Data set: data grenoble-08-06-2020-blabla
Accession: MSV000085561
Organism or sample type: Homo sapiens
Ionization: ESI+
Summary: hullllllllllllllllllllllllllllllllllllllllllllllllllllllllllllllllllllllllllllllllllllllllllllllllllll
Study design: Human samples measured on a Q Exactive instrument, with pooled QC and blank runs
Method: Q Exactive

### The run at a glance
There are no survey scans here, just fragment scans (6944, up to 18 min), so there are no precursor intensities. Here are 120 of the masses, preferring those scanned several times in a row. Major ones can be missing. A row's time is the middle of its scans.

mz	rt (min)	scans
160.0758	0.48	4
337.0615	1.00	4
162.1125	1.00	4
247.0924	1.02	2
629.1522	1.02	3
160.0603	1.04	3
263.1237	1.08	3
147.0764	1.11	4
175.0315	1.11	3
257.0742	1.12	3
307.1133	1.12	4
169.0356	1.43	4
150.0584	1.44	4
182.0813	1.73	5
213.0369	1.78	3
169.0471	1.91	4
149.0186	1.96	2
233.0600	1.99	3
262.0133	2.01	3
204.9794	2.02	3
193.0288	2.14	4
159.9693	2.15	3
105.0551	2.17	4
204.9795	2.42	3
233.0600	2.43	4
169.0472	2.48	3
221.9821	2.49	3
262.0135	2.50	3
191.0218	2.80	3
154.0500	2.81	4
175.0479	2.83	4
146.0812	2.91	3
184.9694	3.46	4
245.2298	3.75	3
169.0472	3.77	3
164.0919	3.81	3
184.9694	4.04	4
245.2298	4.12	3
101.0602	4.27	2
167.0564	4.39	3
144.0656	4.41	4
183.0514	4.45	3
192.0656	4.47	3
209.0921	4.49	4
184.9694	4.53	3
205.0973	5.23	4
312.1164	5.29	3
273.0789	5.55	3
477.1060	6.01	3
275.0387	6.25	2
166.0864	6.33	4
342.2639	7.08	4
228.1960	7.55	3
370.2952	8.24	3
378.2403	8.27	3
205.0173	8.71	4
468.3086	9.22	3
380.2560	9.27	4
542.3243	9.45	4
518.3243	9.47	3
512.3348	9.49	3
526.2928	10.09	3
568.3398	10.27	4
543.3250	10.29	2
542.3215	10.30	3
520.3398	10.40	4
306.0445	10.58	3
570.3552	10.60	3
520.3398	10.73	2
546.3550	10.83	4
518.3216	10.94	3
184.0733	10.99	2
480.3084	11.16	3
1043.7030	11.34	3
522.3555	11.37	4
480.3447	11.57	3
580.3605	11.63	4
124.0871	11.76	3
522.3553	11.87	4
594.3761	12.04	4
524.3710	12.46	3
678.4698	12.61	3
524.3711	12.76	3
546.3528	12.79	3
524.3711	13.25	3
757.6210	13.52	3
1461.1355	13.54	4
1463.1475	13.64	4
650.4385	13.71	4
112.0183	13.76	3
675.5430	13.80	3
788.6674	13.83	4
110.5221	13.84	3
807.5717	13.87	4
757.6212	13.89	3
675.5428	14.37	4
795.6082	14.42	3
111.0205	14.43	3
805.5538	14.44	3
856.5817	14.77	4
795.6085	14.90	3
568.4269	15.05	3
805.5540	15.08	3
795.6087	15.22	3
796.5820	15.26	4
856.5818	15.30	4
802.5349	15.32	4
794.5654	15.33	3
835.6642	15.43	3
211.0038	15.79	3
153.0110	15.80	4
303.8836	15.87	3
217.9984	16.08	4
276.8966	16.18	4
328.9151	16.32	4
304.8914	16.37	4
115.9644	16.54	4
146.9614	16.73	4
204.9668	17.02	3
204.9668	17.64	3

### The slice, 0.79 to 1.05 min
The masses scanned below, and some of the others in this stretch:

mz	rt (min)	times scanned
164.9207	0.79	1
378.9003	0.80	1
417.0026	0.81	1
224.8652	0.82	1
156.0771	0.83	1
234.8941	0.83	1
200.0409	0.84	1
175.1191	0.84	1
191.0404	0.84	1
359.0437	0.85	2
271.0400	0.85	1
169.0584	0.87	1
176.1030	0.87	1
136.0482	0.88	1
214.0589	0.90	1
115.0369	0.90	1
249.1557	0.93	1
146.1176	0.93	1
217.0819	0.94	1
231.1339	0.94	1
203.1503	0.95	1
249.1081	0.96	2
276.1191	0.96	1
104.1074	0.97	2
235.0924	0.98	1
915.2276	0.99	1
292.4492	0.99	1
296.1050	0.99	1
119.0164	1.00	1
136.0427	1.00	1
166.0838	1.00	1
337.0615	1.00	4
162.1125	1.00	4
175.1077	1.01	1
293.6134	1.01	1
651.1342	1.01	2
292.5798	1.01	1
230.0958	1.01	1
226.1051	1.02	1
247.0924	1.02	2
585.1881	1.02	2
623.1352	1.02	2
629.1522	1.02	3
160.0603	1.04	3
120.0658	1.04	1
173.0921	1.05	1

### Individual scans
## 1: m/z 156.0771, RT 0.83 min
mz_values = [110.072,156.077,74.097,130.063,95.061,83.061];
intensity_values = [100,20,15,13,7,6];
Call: Neutral losses: CH2O2 (formic acid (or H2O + CO)) to 110.072. Diagnostic: 110.072 histidine immonium. histidine, C6H9N3O2, [M+H]+, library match (level 2). SMILES NC(Cc1cnc[nH]1)C(=O)O. Class: Organic acids and derivatives > Carboxylic acids and derivatives.

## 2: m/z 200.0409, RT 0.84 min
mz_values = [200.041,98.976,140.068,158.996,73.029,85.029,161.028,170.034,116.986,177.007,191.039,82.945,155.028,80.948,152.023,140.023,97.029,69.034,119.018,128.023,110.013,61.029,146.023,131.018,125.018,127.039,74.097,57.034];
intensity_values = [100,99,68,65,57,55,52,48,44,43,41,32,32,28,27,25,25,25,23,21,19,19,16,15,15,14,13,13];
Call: Elutes with scan 1, and the two masses fit one molecule, C6H9N3O2, as [M+H]+ there and [M+2Na-H]+ here. Without that clue: By mass alone: 127.039 C6H7O3+.

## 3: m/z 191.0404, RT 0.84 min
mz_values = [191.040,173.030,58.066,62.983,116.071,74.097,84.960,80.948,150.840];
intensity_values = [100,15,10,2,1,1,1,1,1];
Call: Neutral losses: H2O to 173.030.

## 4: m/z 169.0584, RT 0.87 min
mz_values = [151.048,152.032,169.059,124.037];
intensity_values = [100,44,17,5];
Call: Fragment formulas: 152.032 C5H7NNaO3+, 151.048 C5H8N2NaO2+, 124.037 C4H7NNaO2+. Glutamine, NC(=O)CCC(N)C(=O)O; C5H10N2O3, [M+Na]+. No standard was run. Class: Carboxylic acids and derivatives.
Ranked candidates for C5H10N2O3 [M+Na]+:
- 94% Glutamine, NC(=O)CCC(N)C(=O)O
- 6% something else

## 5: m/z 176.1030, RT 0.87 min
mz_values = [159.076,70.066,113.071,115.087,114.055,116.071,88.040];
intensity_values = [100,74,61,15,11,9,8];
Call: Neutral losses: H3N (ammonia) to 159.076. Putatively Citrulline (C6H13N3O3, [M+H]+): NC(=O)NCCCC(N)C(=O)O. Compound class: Carboxylic acids and derivatives.

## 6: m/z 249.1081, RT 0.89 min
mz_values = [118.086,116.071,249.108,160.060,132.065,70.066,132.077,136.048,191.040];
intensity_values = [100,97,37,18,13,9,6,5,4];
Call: Assigned ions: 160.060 C6H10NO4+, 132.065 C5H10NO3+, 118.086 C5H12NO2+, 116.071 C5H10NO2+. [M+H]+ of C9H16N2O6; best candidate, uncertain: 2-[2-[bis(carboxymethyl)amino]ethyl-methylamino]acetic acid, CN(CCN(CC(=O)O)CC(=O)O)CC(=O)O. Class: Carboxylic acids and derivatives.
Ranked candidates for C9H16N2O6 [M+H]+:
- 62% 2-[2-[bis(carboxymethyl)amino]ethyl-methylamino]acetic acid, CN(CCN(CC(=O)O)CC(=O)O)CC(=O)O
- 3% CC(NCCN(CC(=O)O)CC(=O)O)C(=O)O (in silico)
- 35% something else

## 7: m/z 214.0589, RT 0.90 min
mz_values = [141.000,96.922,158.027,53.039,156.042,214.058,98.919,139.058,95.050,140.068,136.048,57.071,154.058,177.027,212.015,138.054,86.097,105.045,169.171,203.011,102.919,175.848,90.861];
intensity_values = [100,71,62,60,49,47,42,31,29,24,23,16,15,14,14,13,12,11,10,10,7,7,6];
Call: Appears at about the same time as scan 5, and the two masses fit one molecule, C6H13N3O3, as [M+H]+ there and [M+K]+ here. That would make the ion C6H13KN3O3+.

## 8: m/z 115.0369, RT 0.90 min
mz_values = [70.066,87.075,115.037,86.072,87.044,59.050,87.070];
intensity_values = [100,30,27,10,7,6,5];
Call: By mass alone: 59.050 C3H7O+.

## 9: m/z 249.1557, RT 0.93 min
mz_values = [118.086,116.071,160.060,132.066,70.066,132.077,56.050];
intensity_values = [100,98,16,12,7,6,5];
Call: Ion formula probably C9H21N4O4+. This ion alone may not settle the call.

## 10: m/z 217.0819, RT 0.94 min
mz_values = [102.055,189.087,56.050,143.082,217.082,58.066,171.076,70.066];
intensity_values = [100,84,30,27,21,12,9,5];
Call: Peaks explained: 189.087 C7H13N2O4+, 143.082 C6H11N2O2+, 102.055 C4H8NO2+, 56.050 C3H6N+. Likely formula C8H12N2O5 ([M+H]+, ion C8H13N2O5+). Class: Carboxylic acids and derivatives.
Ranked candidates:
- 29% 2-[4-(carboxymethyl)-3-oxopiperazin-1-yl]acetic acid, O=C(O)CN1CCN(CC(=O)O)C(=O)C1 as [M+H]+
- 18% Ethylenediaminetriacetic acid, O=C(O)CNCCN(CC(=O)O)CC(=O)O as [M+H-H2O]+
- 53% something else

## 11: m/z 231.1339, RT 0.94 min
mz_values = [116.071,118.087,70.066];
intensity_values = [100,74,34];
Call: Composition C10H19N2O4+; not identified further. Class: Carboxylic acids and derivatives.

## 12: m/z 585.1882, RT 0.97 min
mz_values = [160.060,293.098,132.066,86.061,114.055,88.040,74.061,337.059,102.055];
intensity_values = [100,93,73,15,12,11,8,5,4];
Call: Fragments: 160.060 C6H10NO4+, 132.066 C5H10NO3+, 114.055 C5H8NO2+, 86.061 C4H8NO+. Composition C20H33N4O16+; not identified further. Class: Carboxylic acids and derivatives.

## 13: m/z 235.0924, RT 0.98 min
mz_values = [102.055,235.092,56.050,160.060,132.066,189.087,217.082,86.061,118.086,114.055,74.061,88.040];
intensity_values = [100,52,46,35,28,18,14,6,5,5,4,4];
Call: Neutral losses: H2O to 217.082, CH2O2 to 189.087, C2H5NO2 to 160.060. Fragment formulas: 160.060 C6H10NO4+, 132.066 C5H10NO3+, 102.055 C4H8NO2+, 56.050 C3H6N+. [M+H]+ of C8H14N2O6, probably Ethylenediaminetriacetic acid, O=C(O)CNCCN(CC(=O)O)CC(=O)O. Class: Carboxylic acids and derivatives.
Ranked candidates for C8H14N2O6 [M+H]+:
- 71% Ethylenediaminetriacetic acid, O=C(O)CNCCN(CC(=O)O)CC(=O)O
- 29% something else

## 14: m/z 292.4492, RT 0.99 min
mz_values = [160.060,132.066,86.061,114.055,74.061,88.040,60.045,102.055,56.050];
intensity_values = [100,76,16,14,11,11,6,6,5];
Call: By mass alone: 88.040 C3H6NO2+, 86.061 C4H8NO+, 74.061 C3H8NO+.

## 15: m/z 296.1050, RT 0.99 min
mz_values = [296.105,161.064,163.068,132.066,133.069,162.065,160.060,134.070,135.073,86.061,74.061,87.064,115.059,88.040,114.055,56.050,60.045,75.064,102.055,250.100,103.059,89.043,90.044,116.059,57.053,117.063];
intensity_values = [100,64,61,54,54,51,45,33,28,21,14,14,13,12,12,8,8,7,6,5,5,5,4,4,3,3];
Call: By mass alone: 132.066 C5H10NO3+, 114.055 C5H8NO2+, 88.040 C3H6NO2+, 86.061 C4H8NO+, 74.061 C3H8NO+.

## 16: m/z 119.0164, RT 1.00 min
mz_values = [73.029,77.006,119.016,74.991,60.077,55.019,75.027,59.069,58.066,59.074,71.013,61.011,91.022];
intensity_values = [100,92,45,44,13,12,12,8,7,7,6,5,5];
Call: Neutral losses: C2H2O to 77.006, CO2 to 75.027. By mass alone: 73.029 C3H5O2+, 71.013 C3H3O2+. Ranked ion formulas (unconfirmed): C4H7O2S+, score 0.50.

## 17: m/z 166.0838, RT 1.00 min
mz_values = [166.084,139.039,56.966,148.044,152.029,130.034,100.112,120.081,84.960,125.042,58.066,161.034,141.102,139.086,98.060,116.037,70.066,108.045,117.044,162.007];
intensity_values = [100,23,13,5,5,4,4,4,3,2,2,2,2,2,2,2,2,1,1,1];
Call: Composition C7H13NNaO2+; not identified further. This ion alone may not settle the call.

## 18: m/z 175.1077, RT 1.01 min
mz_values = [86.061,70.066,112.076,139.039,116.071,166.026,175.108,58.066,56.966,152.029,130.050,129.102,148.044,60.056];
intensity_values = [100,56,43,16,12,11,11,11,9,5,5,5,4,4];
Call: Assigned product ions: 130.050 C5H8NO3+, 116.071 C5H10NO2+, 112.076 C6H10NO+, 86.061 C4H8NO+, 70.066 C4H8N+, 58.066 C3H8N+. Likely formula C7H14N2O3 ([M+H]+, ion C7H15N2O3+). Class: Carboxylic acids and derivatives.

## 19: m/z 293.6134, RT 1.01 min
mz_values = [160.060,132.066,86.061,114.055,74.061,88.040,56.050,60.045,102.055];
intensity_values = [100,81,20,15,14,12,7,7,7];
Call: By mass alone: 88.040 C3H6NO2+, 86.061 C4H8NO+, 74.061 C3H8NO+.

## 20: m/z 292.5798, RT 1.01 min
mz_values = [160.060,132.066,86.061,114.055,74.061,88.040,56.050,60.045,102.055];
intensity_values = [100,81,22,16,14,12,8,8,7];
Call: By mass alone: 88.040 C3H6NO2+, 86.061 C4H8NO+, 74.061 C3H8NO+.

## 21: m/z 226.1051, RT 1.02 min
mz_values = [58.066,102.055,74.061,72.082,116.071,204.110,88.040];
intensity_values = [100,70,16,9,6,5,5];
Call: By mass alone: 116.071 C5H10NO2+, 102.055 C4H8NO2+, 74.061 C3H8NO+, 72.082 C4H10N+.

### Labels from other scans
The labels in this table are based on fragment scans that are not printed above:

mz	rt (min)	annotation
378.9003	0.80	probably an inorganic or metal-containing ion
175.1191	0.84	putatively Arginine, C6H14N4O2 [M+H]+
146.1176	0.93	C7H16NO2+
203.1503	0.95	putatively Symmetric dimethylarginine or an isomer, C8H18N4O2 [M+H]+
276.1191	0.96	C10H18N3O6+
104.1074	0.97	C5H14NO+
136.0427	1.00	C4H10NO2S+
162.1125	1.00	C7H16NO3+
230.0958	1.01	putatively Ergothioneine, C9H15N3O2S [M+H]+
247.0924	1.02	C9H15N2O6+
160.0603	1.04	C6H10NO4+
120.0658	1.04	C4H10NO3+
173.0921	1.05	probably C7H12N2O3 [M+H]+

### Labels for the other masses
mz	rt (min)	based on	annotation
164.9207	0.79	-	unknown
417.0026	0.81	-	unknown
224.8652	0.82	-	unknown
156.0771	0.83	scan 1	putatively histidine, C6H9N3O2 [M+H]+
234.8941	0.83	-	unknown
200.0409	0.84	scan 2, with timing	probably [M+2Na-H]+ of the molecule that gives 156.0771 (putatively histidine)
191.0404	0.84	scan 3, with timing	probably [M+2Na-H]+ of the molecule that gives 169.0584 (Glutamine)
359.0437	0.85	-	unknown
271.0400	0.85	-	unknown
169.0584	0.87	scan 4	Glutamine, C5H10N2O3 [M+Na]+
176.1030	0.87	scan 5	putatively Citrulline, C6H13N3O3 [M+H]+
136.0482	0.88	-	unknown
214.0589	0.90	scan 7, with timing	probably [M+K]+ of the molecule that gives 176.1030 (putatively Citrulline)
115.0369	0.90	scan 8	unknown
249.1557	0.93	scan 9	tentatively C9H21N4O4+
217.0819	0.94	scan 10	probably C8H12N2O5 [M+H]+
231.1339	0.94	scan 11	C10H19N2O4+
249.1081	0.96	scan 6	tentatively 2-[2-[bis(carboxymethyl)amino]ethyl-methylamino]acetic acid, C9H16N2O6 [M+H]+, usually a lab contaminant
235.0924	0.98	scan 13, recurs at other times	likely Ethylenediaminetriacetic acid, C8H14N2O6 [M+H]+ (perhaps background, or a peak's tail)
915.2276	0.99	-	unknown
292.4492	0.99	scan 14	unknown
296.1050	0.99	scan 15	unknown
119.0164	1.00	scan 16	unknown
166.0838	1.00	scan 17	probably C7H13NNaO2+
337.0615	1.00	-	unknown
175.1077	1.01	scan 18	probably C7H14N2O3 [M+H]+
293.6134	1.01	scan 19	unknown
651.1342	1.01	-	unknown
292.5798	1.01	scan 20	unknown
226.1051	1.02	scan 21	unknown
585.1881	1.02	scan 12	C20H33N4O16+
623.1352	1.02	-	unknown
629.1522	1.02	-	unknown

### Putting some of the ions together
- At 0.83 min, 2 masses probably come from one molecule, putatively histidine (C6H9N3O2): 156.0771 [M+H]+ and 200.0409 [M+2Na-H]+.
- At 0.87 min, 2 masses probably come from one molecule, Glutamine (C5H10N2O3): 169.0584 [M+Na]+ and 191.0404 [M+2Na-H]+.
- At 0.87 min, 2 masses probably come from one molecule, putatively Citrulline (C6H13N3O3): 176.1030 [M+H]+ and 214.0589 [M+K]+.